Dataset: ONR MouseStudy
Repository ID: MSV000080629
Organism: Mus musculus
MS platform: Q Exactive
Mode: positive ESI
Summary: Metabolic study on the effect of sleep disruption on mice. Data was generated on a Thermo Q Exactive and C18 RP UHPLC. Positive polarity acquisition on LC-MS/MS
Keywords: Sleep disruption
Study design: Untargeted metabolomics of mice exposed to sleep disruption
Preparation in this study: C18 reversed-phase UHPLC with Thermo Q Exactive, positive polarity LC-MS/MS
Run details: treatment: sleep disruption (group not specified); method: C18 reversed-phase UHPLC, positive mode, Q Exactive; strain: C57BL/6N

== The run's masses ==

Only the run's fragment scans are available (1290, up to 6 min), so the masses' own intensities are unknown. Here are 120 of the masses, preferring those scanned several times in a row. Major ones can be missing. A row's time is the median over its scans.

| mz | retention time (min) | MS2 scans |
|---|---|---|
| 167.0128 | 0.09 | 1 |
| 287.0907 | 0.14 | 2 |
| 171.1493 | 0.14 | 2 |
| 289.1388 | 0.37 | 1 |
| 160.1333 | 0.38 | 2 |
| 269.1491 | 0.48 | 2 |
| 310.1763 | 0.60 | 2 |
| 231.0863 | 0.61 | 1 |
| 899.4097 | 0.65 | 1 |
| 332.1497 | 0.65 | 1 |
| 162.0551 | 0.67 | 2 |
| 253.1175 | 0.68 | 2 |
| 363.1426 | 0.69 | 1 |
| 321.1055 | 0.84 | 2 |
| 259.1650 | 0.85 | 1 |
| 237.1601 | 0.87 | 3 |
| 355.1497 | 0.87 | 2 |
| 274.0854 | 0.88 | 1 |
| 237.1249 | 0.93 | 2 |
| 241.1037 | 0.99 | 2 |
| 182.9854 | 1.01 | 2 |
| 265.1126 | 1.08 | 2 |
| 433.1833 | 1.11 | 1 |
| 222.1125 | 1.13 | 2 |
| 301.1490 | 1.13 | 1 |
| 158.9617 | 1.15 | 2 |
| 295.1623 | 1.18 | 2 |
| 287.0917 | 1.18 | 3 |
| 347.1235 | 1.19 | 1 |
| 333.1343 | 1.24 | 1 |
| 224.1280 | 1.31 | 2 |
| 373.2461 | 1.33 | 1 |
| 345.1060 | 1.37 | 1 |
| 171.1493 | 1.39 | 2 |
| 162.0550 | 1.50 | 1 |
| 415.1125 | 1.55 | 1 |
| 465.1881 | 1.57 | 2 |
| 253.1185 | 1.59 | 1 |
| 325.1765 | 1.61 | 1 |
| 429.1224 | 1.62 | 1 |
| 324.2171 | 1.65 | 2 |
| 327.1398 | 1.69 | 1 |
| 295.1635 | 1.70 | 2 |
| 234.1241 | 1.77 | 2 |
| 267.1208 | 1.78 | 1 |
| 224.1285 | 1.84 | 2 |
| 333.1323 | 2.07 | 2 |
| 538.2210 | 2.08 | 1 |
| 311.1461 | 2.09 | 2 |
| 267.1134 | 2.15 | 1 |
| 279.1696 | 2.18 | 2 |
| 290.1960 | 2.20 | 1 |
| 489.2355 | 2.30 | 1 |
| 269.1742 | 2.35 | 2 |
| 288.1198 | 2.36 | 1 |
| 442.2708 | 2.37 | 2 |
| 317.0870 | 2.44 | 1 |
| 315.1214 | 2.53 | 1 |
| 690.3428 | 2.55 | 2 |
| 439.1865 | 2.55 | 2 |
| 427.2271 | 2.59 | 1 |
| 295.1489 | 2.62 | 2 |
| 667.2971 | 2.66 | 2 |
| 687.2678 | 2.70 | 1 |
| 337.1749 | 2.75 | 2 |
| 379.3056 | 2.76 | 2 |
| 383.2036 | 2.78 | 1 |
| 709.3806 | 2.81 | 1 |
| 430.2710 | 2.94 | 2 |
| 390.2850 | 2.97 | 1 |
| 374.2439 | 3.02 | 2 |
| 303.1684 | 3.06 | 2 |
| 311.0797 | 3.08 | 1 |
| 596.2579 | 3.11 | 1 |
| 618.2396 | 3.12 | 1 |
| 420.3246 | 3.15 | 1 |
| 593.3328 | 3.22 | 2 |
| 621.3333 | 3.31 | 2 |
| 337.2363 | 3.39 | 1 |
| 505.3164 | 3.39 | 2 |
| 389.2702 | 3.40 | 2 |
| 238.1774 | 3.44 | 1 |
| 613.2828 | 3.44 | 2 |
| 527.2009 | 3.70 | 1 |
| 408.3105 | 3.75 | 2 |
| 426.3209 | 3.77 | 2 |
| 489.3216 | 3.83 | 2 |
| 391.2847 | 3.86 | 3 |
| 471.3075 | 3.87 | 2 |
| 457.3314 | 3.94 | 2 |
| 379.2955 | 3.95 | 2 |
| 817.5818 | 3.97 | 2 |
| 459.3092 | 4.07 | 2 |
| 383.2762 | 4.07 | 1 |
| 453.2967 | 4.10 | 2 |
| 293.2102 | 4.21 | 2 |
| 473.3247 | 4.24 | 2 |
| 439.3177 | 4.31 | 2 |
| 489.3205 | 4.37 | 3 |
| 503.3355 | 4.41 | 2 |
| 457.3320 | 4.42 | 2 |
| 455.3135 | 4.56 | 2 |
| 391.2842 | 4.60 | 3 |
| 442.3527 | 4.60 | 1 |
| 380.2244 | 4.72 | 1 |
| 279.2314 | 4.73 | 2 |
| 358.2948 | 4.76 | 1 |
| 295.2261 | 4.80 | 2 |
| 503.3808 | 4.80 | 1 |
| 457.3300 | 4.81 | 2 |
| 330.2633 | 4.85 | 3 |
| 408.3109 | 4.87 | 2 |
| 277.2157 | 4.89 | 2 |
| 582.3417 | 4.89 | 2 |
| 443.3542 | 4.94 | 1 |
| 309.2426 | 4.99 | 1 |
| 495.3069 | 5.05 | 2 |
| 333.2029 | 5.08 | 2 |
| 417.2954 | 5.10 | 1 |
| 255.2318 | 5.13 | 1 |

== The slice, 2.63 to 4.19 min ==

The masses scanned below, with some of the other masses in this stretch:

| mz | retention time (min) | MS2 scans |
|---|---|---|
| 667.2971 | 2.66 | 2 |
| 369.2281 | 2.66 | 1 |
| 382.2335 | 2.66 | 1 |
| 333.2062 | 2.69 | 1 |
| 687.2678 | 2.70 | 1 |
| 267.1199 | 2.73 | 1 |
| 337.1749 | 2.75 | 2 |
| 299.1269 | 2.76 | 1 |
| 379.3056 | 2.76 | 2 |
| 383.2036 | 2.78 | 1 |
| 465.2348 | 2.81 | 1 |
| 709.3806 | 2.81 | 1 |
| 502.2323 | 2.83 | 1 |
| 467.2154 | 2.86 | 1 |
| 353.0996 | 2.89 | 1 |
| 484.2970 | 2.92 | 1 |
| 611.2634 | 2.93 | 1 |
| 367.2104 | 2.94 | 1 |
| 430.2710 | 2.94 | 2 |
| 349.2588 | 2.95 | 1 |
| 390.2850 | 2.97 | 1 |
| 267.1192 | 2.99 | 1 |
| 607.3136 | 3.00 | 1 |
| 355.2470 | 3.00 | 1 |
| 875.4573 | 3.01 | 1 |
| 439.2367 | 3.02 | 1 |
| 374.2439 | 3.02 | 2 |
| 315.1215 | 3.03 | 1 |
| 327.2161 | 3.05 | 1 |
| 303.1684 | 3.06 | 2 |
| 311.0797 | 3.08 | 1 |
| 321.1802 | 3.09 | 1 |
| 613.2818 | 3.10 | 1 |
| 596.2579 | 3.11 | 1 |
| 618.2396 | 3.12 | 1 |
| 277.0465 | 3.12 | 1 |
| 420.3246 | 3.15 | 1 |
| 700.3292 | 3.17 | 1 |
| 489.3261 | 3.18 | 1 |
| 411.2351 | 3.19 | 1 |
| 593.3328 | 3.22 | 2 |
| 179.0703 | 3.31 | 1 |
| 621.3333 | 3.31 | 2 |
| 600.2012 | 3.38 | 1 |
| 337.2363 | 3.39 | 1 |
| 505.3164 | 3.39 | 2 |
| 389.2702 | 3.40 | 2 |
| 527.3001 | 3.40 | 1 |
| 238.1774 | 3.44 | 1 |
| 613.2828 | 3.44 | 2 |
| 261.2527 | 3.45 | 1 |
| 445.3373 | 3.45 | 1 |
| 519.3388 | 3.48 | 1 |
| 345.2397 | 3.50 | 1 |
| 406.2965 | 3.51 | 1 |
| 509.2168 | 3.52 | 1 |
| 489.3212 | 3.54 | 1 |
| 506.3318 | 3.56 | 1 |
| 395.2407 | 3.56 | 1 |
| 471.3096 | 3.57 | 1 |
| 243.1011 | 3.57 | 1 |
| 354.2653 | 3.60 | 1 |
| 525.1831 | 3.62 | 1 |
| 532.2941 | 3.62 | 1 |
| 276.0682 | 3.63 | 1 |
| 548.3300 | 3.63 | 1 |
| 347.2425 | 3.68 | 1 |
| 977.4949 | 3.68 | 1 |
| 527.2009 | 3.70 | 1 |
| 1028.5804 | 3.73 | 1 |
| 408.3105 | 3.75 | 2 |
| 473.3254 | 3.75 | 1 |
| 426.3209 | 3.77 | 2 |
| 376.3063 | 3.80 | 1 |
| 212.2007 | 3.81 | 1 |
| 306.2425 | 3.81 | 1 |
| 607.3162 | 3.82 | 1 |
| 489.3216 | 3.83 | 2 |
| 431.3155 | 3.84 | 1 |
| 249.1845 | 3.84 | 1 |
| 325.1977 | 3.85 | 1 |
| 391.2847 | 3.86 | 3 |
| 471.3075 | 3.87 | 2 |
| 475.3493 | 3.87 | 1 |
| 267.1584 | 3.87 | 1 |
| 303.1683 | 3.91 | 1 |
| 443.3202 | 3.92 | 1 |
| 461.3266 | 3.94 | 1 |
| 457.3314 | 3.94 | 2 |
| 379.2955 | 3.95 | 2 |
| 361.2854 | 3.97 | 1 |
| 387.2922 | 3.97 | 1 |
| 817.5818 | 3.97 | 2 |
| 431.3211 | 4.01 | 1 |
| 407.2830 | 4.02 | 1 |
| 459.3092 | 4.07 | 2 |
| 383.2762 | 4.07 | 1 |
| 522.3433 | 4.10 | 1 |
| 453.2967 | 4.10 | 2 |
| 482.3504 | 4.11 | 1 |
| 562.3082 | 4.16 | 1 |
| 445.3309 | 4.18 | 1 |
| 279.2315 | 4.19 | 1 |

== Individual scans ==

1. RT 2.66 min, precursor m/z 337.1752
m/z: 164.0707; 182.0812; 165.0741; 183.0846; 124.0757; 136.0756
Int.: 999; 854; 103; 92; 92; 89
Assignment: Likely formula C17H24N2O5 ([M+H]+, ion C17H25N2O5+). This scan alone may not settle the call. Estimated probability 0.80.
Peaks:
- m/z 124.0757 C7H10NO+
- m/z 136.0756 C8H10NO+
- m/z 164.0707 C9H10NO2+
- m/z 182.0812 C9H12NO3+

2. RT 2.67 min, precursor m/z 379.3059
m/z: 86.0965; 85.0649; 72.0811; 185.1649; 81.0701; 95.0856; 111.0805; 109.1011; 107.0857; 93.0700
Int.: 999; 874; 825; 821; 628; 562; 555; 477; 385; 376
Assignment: Small ions: 109.1011 C8H13+, 107.0857 C8H11+, 95.0856 C7H11+, 93.0700 C7H9+, 86.0965 C5H12N+, 81.0701 C6H9+, 72.0811 C4H10N+. Tentative formulas, best first: C21H39N4O2+, score 0.19.

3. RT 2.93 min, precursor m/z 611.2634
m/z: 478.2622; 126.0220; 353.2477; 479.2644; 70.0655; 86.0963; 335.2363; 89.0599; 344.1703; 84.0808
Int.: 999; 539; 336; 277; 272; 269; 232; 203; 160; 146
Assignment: Likely formula C26H43NO10S2 ([M+NH4]+, ion C26H47N2O10S2+). Estimated probability 0.88. Class: Steroids and steroid derivatives.
Ranked candidates for C26H43NO10S2 [M+NH4]+:
- Taurocholenate sulfate, CC(C=CC(=O)NCCS(=O)(=O)O)C1CCC2C3C(O)CC4CC(OS(=O)(=O)O)CCC4(C)C3CC(O)C12C (10%)
- CC(CCC(=O)NCCS(=O)(=O)O)C1CCC2C3C(OS(=O)(=O)O)CC4CC(=O)CCC4(C)C3CC(O)C12C (in silico) (7%)
- CC(CCC(=O)NCCS(=O)(=O)O)C1CCC2C3C(O)CC4CC(=O)CCC4(C)C3CC(OS(=O)(=O)O)C12C (in silico) (4%)
- other (79%)
Peaks:
- m/z 70.0655 C4H8N+
- m/z 84.0808 C5H10N+
- m/z 86.0963 C5H12N+
- m/z 89.0599 C4H9O2+
- m/z 126.0220 C2H8NO3S+
- m/z 478.2622 C22H40NO10+

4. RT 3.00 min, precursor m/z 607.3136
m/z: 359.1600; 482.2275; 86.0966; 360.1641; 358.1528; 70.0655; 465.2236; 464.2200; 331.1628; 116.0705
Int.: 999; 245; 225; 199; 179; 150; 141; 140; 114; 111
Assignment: Likely formula C33H42N4O7 ([M+H]+, ion C33H43N4O7+). Estimated probability 0.88. Class: Tetrapyrroles and derivatives.
Peaks:
- m/z 70.0655 C4H8N+
- m/z 86.0966 C5H12N+
- m/z 116.0705 C5H10NO2+
- m/z 359.1600 C19H23N2O5+
- m/z 465.2236 C26H31N3O5+•
- m/z 482.2275 C26H32N3O6+

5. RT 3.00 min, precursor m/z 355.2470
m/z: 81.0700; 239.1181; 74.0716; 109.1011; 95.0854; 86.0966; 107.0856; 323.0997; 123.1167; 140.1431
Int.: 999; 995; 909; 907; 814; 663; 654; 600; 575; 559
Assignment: Small ions: 140.1431 C9H18N+, 123.1167 C9H15+, 109.1011 C8H13+, 107.0856 C8H11+, 95.0854 C7H11+, 86.0966 C5H12N+, 81.0700 C6H9+, 74.0716 C2H8N3+.

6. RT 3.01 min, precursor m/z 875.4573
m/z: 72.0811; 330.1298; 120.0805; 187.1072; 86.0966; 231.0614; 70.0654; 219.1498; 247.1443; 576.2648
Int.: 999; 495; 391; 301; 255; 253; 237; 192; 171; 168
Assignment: Small ions: 120.0805 C8H10N+, 86.0966 C5H12N+, 72.0811 C4H10N+, 70.0654 C4H8N+.

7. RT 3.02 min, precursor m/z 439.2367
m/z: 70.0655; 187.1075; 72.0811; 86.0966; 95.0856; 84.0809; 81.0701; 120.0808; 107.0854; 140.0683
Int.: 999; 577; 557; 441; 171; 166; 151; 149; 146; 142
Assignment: Small ions: 120.0808 C8H10N+, 107.0854 C8H11+, 95.0856 C7H11+, 86.0966 C5H12N+, 84.0809 C5H10N+, 81.0701 C6H9+, 72.0811 C4H10N+, 70.0655 C4H8N+.

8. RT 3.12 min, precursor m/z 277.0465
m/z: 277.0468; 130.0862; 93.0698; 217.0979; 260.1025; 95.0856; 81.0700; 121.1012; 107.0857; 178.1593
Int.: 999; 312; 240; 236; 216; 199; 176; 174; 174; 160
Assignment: Small ions: 107.0857 C8H11+, 95.0856 C7H11+, 93.0698 C7H9+, 81.0700 C6H9+.

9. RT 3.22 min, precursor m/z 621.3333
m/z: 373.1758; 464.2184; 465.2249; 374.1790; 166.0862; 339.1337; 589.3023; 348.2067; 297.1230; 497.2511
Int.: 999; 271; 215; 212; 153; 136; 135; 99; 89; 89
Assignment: Tentative composition C34H45N4O7+. Estimated probability 0.74.
Peaks:
- m/z 166.0862 C9H12NO2+
- m/z 297.1230 C17H17N2O3+
- m/z 339.1337 C19H19N2O4+
- m/z 348.2067 C22H26N3O+
- m/z 373.1758 C20H25N2O5+
- m/z 464.2184 C26H30N3O5+
- m/z 465.2249 C28H33O6+
- m/z 497.2511 C29H37O7+
- m/z 589.3023 C33H41N4O6+ (CH4O lost)

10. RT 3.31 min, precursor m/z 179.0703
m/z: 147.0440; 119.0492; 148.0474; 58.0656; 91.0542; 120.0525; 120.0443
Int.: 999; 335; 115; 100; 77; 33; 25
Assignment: Tentatively Methyl 4-hydroxycinnamate, COC(=O)C=Cc1ccc(O)cc1 (C10H10O3, [M+H]+). Estimated probability 0.53. Class: Cinnamic acids and derivatives.
Ranked candidates for C10H10O3 [M+H]+:
- Methyl 4-hydroxycinnamate, COC(=O)C=Cc1ccc(O)cc1 (53%)
- methyl (2E)-3-(3-hydroxyphenyl)acrylate, COC(=O)C=Cc1cccc(O)c1 (4%)
- other (43%)
Peaks:
- m/z 91.0542 C7H7+ (C3H4O3 lost)
- m/z 119.0492 C8H7O+ (C2H4O2 lost)
- m/z 147.0440 C9H7O2+ (CH4O lost)

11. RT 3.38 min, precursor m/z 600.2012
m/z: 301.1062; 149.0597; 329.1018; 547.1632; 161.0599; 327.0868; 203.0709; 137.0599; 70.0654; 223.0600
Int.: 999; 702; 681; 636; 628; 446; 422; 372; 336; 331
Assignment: Small ions: 70.0654 C4H8N+. Tentative formulas, best first: C37H30NO7+, score 0.14.

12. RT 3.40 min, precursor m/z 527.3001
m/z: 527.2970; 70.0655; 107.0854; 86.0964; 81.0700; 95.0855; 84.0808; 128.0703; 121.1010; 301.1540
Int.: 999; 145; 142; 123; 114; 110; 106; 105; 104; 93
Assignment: Small ions: 107.0854 C8H11+, 95.0855 C7H11+, 86.0964 C5H12N+, 84.0808 C5H10N+, 81.0700 C6H9+, 70.0655 C4H8N+.

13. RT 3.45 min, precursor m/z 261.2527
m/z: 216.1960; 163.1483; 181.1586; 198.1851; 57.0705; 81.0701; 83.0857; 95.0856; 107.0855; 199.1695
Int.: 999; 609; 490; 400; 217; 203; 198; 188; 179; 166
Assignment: Tentative composition C14H33N2O2+. Estimated probability 0.53.
Peaks:
- m/z 57.0705 C4H9+
- m/z 81.0701 C6H9+
- m/z 83.0857 C6H11+
- m/z 95.0856 C7H11+
- m/z 107.0855 C8H11+
- m/z 198.1851 C12H24NO+
- m/z 216.1960 C12H26NO2+ (C2H7N lost)

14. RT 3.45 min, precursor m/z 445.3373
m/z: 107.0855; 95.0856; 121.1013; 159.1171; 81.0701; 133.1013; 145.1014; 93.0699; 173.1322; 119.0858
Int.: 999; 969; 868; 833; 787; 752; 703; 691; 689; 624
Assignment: Small ions: 173.1322 C13H17+, 159.1171 C12H15+, 145.1014 C11H13+, 119.0858 C9H11+, 107.0855 C8H11+, 95.0856 C7H11+, 93.0699 C7H9+, 81.0701 C6H9+. Tentative formulas, best first: C22H45N4O5+, score 0.10.

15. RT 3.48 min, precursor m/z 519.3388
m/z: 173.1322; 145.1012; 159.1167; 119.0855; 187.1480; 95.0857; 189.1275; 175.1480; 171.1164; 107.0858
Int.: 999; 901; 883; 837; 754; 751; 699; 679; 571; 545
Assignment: Small ions: 173.1322 C13H17+, 171.1164 C13H15+, 159.1167 C12H15+, 145.1012 C11H13+, 119.0855 C9H11+, 107.0858 C8H11+, 95.0857 C7H11+.

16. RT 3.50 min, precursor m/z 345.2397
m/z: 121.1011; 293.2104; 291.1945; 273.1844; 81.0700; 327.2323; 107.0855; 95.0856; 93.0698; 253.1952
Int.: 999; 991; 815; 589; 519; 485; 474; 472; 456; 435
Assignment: Tentative composition C22H33O3+. This scan alone may not settle the call. Estimated probability 0.79.
Peaks:
- m/z 81.0700 C6H9+
- m/z 93.0698 C7H9+
- m/z 95.0856 C7H11+
- m/z 107.0855 C8H11+
- m/z 253.1952 C19H25+ (C3H8O3 lost)
- m/z 273.1844 C18H25O2+ (C4H8O lost)
- m/z 291.1945 C18H27O3+ (C4H6 lost)
- m/z 293.2104 C18H29O3+ (C4H4 lost)
- m/z 327.2323 C22H31O2+ (H2O lost)

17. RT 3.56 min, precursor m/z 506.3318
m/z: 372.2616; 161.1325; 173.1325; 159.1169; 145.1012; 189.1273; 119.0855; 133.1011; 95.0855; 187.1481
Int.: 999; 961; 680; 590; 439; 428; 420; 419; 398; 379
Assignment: Small ions: 173.1325 C13H17+, 161.1325 C12H17+, 159.1169 C12H15+, 145.1012 C11H13+, 119.0855 C9H11+, 95.0855 C7H11+.

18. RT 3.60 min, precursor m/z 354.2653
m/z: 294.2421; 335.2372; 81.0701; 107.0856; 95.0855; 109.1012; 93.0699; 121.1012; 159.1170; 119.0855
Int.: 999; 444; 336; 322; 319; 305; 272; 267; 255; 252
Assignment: Likely formula C20H35NO4 ([M+H]+, ion C20H36NO4+). Estimated probability 0.73.
Peaks:
- m/z 81.0701 C6H9+
- m/z 93.0699 C7H9+
- m/z 95.0855 C7H11+
- m/z 107.0856 C8H11+
- m/z 109.1012 C8H13+
- m/z 119.0855 C9H11+
- m/z 159.1170 C12H15+
- m/z 294.2421 C18H32NO2+ (C2H4O2 lost)

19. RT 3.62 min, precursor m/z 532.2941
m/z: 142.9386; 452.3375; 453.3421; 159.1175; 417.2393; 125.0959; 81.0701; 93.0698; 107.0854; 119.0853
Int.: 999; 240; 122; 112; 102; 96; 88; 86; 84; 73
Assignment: Losses from the precursor: SO3 to 452.3375. Small ions: 159.1175 C12H15+, 119.0853 C9H11+, 107.0854 C8H11+, 93.0698 C7H9+, 81.0701 C6H9+.

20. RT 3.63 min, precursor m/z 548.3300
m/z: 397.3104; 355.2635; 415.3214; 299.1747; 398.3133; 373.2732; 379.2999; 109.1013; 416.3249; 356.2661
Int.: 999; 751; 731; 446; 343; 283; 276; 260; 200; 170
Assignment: Small ions: 109.1013 C8H13+.

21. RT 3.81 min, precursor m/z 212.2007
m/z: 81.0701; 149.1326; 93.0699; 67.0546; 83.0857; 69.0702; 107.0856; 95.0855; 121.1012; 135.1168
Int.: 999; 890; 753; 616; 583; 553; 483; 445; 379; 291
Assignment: Ion formula C13H26NO+; adduct and structure open. Estimated probability 1.00.
Peaks:
- m/z 67.0546 C5H7+
- m/z 69.0702 C5H9+
- m/z 81.0701 C6H9+
- m/z 83.0857 C6H11+
- m/z 93.0699 C7H9+
- m/z 95.0855 C7H11+
- m/z 107.0856 C8H11+
- m/z 135.1168 C10H15+
- m/z 149.1326 C11H17+

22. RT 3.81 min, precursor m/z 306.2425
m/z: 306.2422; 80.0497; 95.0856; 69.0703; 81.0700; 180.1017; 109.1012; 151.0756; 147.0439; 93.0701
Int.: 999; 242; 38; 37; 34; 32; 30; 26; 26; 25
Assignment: Ion formula C19H32NO2+; adduct and structure open. Estimated probability 0.98.
Peaks:
- m/z 69.0703 C5H9+
- m/z 80.0497 C5H6N+
- m/z 81.0700 C6H9+
- m/z 93.0701 C7H9+
- m/z 95.0856 C7H11+
- m/z 109.1012 C8H13+
- m/z 147.0439 C9H7O2+
- m/z 151.0756 C9H11O2+
- m/z 180.1017 C10H14NO2+
- m/z 306.2422 C19H32NO2+ (precursor)

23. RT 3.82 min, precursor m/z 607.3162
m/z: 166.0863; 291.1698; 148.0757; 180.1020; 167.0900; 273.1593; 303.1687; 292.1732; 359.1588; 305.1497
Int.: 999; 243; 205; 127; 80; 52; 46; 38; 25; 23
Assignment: Tentative composition C33H43N4O7+. Estimated probability 0.88. Class: Tetrapyrroles and derivatives.
Peaks:
- m/z 148.0757 C9H10NO+
- m/z 166.0863 C9H12NO2+
- m/z 180.1020 C10H14NO2+
- m/z 273.1593 C16H21N2O2+
- m/z 291.1698 C16H23N2O3+
- m/z 303.1687 C17H23N2O3+

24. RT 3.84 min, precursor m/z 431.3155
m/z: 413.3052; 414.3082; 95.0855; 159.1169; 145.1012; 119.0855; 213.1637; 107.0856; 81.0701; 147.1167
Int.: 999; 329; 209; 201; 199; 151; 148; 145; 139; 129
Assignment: CC(CCCC(CO)C(=O)O)C1CCC2C3C(O)CC4CC(O)CCC4(C)C3CC(O)C12C or a close isomer (C27H46O6, [M+H-2H2O]+). Estimated probability 0.90. Class: Steroids and steroid derivatives.
Ranked candidates for C27H46O6 [M+H-2H2O]+:
- CC(CCCC(CO)C(=O)O)C1CCC2C3C(O)CC4CC(O)CCC4(C)C3CC(O)C12C (32%)
- CC(CCC(O)C(C)C(=O)O)C1CCC2C3C(O)CC4CC(O)CCC4(C)C3CC(O)C12C (7%)
- CC(CC(O)CC(C)C1CCC2C3C(O)CC4CC(O)CCC4(C)C3CC(O)C12C)C(=O)O (4%)
- other (57%)
Peaks:
- m/z 81.0701 C6H9+
- m/z 95.0855 C7H11+
- m/z 107.0856 C8H11+
- m/z 119.0855 C9H11+
- m/z 145.1012 C11H13+
- m/z 147.1167 C11H15+
- m/z 159.1169 C12H15+
- m/z 213.1637 C16H21+
- m/z 413.3052 C27H41O3+ (H2O lost)

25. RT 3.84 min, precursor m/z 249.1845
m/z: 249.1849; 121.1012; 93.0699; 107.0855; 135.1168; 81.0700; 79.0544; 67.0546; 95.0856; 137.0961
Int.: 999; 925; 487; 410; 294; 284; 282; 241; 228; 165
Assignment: Ion formula C16H25O2+; adduct and structure open. Estimated probability 1.00.
Peaks:
- m/z 67.0546 C5H7+
- m/z 79.0544 C6H7+
- m/z 81.0700 C6H9+
- m/z 93.0699 C7H9+
- m/z 95.0856 C7H11+
- m/z 107.0855 C8H11+
- m/z 135.1168 C10H15+
- m/z 137.0961 C9H13O+
- m/z 249.1849 C16H25O2+ (precursor)

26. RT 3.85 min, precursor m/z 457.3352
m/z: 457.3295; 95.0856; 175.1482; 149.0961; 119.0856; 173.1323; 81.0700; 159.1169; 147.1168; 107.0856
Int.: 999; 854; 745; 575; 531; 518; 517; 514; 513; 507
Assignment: Small ions: 173.1323 C13H17+, 159.1169 C12H15+, 147.1168 C11H15+, 119.0856 C9H11+, 107.0856 C8H11+, 95.0856 C7H11+, 81.0700 C6H9+. Tentative formulas, best first: C26H49O4S+, score 0.17.

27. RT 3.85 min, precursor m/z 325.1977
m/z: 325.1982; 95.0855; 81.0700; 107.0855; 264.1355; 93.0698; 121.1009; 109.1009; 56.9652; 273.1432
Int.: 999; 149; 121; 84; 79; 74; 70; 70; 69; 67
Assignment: Likely formula C16H30O5 ([M+Na]+, ion C16H30NaO5+). This ion alone may not settle the call. Estimated probability 0.84.
Peaks:
- m/z 81.0700 C6H9+
- m/z 93.0698 C7H9+
- m/z 95.0855 C7H11+
- m/z 107.0855 C8H11+
- m/z 109.1009 C8H13+
- m/z 325.1982 C16H30NaO5+ (precursor)

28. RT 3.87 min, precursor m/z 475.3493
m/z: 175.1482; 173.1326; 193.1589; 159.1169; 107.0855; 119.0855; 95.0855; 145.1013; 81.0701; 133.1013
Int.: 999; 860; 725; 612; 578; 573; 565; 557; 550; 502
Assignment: Small ions: 173.1326 C13H17+, 159.1169 C12H15+, 145.1013 C11H13+, 119.0855 C9H11+, 107.0855 C8H11+, 95.0855 C7H11+, 81.0701 C6H9+. Tentative formulas, best first: C23H47N4O6+, score 0.14.

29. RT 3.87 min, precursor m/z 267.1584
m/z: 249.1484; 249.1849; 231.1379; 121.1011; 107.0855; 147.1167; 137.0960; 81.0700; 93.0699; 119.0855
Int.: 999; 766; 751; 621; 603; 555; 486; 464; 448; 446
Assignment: Ion formula C15H23O4+; adduct and structure open. Estimated probability 0.99.
Peaks:
- m/z 81.0700 C6H9+
- m/z 93.0699 C7H9+
- m/z 107.0855 C8H11+
- m/z 119.0855 C9H11+
- m/z 137.0960 C9H13O+
- m/z 147.1167 C11H15+
- m/z 231.1379 C15H19O2+ (2 H2O lost)
- m/z 249.1484 C15H21O3+ (H2O lost)

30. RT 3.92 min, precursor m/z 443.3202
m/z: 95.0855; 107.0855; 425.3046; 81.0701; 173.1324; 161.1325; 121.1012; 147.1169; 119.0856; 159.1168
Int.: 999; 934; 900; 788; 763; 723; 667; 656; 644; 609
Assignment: Small ions: 173.1324 C13H17+, 161.1325 C12H17+, 159.1168 C12H15+, 147.1169 C11H15+, 119.0856 C9H11+, 107.0855 C8H11+, 95.0855 C7H11+, 81.0701 C6H9+.

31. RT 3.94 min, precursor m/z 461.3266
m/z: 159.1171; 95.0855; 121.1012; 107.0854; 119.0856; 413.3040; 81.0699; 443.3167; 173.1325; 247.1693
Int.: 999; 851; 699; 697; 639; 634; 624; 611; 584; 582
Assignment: Ion formula C28H45O5+; adduct and structure open. Estimated probability 0.99.
Peaks:
- m/z 81.0699 C6H9+
- m/z 95.0855 C7H11+
- m/z 107.0854 C8H11+
- m/z 119.0856 C9H11+
- m/z 159.1171 C12H15+
- m/z 173.1325 C13H17+
- m/z 247.1693 C16H23O2+
- m/z 413.3040 C27H41O3+ (CH4O2 lost)
- m/z 443.3167 C28H43O4+ (H2O lost)

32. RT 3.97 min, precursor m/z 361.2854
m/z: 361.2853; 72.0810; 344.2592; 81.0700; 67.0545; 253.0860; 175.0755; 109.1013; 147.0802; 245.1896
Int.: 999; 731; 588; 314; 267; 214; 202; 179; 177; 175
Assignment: Ion formula C22H37N2O2+; adduct and structure open. Estimated probability 0.99.
Peaks:
- m/z 67.0545 C5H7+
- m/z 72.0810 C4H10N+
- m/z 81.0700 C6H9+
- m/z 109.1013 C8H13+
- m/z 147.0802 C10H11O+
- m/z 175.0755 C11H11O2+
- m/z 245.1896 C17H25O+
- m/z 344.2592 C22H34NO2+ (NH3 lost)
- m/z 361.2853 C22H37N2O2+ (precursor)

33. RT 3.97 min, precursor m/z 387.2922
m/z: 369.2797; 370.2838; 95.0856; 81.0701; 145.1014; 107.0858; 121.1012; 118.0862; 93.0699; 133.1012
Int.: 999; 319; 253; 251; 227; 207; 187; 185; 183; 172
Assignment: Ion formula C25H39O3+; adduct and structure open. Estimated probability 0.99. Class: Steroids and steroid derivatives.
Ranked candidates for C25H42O5 [M+H-2H2O]+:
- CC(CC(C)C1CCC2C3C(O)CC4CC(O)CCC4(C)C3CC(O)C12C)C(=O)O (10%)
- CC(CCC(=O)O)C1CCC2C3C(O)CC4CC(O)CCC4(C)C3(C)CC(O)C12C (4%)
- other (86%)
Peaks:
- m/z 81.0701 C6H9+
- m/z 93.0699 C7H9+
- m/z 95.0856 C7H11+
- m/z 107.0858 C8H11+
- m/z 145.1014 C11H13+
- m/z 369.2797 C25H37O2+ (H2O lost)

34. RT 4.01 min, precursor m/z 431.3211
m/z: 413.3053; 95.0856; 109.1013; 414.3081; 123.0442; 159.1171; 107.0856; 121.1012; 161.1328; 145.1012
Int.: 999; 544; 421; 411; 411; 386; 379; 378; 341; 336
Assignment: Small ions: 161.1328 C12H17+, 159.1171 C12H15+, 145.1012 C11H13+, 109.1013 C8H13+, 107.0856 C8H11+, 95.0856 C7H11+.

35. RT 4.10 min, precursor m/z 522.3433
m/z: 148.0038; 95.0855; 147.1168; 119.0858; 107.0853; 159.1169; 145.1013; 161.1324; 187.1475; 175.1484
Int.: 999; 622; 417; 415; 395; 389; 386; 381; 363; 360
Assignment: Tentative composition C29H48NO7+. Estimated probability 0.55.
Peaks:
- m/z 95.0855 C7H11+
- m/z 107.0853 C8H11+
- m/z 119.0858 C9H11+
- m/z 145.1013 C11H13+
- m/z 147.1168 C11H15+
- m/z 159.1169 C12H15+
- m/z 161.1324 C12H17+
- m/z 175.1484 C13H19+
- m/z 187.1475 C14H19+

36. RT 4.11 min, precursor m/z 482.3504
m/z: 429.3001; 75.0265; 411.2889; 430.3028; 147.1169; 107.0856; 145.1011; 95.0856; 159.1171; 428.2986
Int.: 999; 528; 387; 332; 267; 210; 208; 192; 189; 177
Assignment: Likely formula C27H44O6 ([M+NH4]+, ion C27H48NO6+). Estimated probability 0.72.
Peaks:
- m/z 95.0856 C7H11+
- m/z 107.0856 C8H11+
- m/z 145.1011 C11H13+
- m/z 147.1169 C11H15+
- m/z 159.1171 C12H15+
- m/z 411.2889 C27H39O3+
- m/z 428.2986 C23H42NO6+ (C4H6 lost)
- m/z 429.3001 C27H41O4+ (2 H2O + NH3 lost)

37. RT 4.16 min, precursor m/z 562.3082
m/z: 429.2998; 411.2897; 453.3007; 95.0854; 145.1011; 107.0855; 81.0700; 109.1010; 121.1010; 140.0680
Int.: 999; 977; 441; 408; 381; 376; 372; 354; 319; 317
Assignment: Ion formula C27H48NO9S+; adduct and structure open. Estimated probability 0.92.
Peaks:
- m/z 81.0700 C6H9+
- m/z 95.0854 C7H11+
- m/z 107.0855 C8H11+
- m/z 109.1010 C8H13+
- m/z 145.1011 C11H13+
- m/z 453.3007 C26H45O4S+

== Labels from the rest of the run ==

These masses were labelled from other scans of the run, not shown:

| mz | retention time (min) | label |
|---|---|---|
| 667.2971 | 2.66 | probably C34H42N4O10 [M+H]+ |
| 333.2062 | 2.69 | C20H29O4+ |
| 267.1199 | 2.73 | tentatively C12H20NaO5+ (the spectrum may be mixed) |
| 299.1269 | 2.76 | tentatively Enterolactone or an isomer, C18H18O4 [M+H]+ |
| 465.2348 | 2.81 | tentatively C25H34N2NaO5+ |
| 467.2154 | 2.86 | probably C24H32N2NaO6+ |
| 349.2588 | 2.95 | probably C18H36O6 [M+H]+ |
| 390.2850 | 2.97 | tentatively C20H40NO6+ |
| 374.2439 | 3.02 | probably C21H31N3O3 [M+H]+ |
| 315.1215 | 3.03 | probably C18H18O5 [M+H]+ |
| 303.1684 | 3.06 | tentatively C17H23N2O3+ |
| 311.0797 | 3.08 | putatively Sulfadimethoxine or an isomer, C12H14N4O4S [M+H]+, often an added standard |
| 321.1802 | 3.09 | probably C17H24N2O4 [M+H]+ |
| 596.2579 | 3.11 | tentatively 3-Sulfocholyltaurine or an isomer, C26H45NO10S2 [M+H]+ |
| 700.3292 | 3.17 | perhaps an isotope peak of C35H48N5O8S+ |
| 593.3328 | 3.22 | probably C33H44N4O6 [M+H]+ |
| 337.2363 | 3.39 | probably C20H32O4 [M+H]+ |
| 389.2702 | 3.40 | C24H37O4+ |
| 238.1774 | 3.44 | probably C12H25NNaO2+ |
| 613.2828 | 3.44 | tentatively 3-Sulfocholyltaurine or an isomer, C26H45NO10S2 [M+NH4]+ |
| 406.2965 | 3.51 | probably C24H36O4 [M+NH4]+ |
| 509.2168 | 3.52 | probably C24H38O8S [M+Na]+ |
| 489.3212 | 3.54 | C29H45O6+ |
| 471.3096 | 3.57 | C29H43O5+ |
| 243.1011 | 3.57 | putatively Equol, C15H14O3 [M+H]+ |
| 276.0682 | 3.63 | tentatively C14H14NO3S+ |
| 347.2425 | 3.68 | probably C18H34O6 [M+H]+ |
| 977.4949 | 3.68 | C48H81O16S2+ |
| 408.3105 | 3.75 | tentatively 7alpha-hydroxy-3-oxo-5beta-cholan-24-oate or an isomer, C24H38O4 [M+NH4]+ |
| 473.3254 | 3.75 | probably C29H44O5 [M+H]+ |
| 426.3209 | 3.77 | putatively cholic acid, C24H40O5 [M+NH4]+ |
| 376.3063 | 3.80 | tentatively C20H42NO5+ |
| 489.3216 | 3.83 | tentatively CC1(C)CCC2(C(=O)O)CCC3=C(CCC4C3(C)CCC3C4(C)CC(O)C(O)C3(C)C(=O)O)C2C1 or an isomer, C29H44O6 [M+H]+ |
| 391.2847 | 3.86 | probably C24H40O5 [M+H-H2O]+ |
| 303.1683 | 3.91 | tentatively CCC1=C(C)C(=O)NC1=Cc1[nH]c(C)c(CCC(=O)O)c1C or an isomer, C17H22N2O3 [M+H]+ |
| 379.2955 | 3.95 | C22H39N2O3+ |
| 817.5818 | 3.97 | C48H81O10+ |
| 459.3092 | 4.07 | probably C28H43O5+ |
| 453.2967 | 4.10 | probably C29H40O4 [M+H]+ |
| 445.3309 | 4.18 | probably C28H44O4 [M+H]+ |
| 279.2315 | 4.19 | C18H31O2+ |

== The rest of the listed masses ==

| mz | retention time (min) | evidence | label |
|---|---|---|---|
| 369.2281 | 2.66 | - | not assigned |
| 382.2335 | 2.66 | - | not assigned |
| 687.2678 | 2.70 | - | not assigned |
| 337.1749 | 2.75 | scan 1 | probably C17H24N2O5 [M+H]+ |
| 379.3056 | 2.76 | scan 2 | not assigned |
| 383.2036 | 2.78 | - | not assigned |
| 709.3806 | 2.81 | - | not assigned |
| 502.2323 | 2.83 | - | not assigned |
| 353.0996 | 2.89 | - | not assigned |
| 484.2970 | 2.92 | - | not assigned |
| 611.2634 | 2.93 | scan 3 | probably C26H43NO10S2 [M+NH4]+ |
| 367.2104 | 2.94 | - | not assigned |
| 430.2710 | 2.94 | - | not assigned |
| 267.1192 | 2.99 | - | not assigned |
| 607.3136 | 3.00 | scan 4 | probably C33H42N4O7 [M+H]+ |
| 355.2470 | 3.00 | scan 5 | not assigned |
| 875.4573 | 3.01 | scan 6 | not assigned |
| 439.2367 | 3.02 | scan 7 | not assigned |
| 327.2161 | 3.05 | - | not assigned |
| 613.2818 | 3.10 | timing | probably [M+NH4]+ of the molecule that gives 596.2579 (tentatively 3-Sulfocholyltaurine or an isomer) |
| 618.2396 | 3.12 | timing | probably [M+Na]+ of the molecule that gives 596.2579 (tentatively 3-Sulfocholyltaurine or an isomer) |
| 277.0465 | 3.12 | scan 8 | not assigned |
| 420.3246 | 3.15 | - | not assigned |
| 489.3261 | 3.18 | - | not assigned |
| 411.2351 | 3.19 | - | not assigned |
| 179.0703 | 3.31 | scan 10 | tentatively Methyl 4-hydroxycinnamate, C10H10O3 [M+H]+ |
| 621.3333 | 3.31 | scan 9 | tentatively C34H45N4O7+ |
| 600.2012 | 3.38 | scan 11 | not assigned |
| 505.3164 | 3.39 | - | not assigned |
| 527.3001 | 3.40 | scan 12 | not assigned |
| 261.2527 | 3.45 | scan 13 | tentatively C14H33N2O2+ |
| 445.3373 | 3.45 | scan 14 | not assigned |
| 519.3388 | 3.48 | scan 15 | not assigned |
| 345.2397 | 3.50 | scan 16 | tentatively C22H33O3+ |
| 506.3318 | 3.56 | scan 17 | not assigned |
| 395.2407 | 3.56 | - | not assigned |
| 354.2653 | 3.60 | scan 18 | probably C20H35NO4 [M+H]+ |
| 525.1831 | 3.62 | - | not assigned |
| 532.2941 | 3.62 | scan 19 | not assigned |
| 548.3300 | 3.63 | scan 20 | not assigned |
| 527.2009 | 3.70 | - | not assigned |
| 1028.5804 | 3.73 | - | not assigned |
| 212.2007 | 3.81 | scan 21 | C13H26NO+ |
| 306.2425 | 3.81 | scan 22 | C19H32NO2+ |
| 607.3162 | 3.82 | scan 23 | tentatively C33H43N4O7+ |
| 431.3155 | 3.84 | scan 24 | CC(CCCC(CO)C(=O)O)C1CCC2C3C(O)CC4CC(O)CCC4(C)C3CC(O)C12C or an isomer, C27H46O6 [M+H-2H2O]+ |
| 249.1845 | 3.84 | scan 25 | C16H25O2+ |
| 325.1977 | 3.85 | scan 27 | probably C16H30O5 [M+Na]+ |
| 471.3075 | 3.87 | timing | probably [M+H-H2O]+ of the molecule that gives 489.3216 (C29H44O6) |
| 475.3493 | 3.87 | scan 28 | not assigned |
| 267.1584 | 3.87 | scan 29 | C15H23O4+ |
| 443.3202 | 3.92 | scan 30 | not assigned |
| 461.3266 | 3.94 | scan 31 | C28H45O5+ |
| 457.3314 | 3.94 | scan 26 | not assigned |
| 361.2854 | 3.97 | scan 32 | C22H37N2O2+ |
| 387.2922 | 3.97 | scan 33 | C25H39O3+ |
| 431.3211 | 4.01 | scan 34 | not assigned |
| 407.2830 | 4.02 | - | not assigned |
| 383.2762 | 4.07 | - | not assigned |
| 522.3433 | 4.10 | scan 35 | tentatively C29H48NO7+ |
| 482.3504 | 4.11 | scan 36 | probably C27H44O6 [M+NH4]+ |
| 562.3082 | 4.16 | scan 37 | C27H48NO9S+ |

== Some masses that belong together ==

- At 3.11 min, 3 masses probably come from one molecule, tentatively 3-Sulfocholyltaurine or an isomer (C26H45NO10S2): 596.2579 [M+H]+, 618.2396 [M+Na]+ and 613.2818 [M+NH4]+.
- At 3.83 min, 2 masses probably come from one molecule, tentatively CC1(C)CCC2(C(=O)O)CCC3=C(CCC4C3(C)CCC3C4(C)CC(O)C(O)C3(C)C(=O)O)C2C1 or an isomer (C29H44O6): 489.3216 [M+H]+ and 471.3075 [M+H-H2O]+.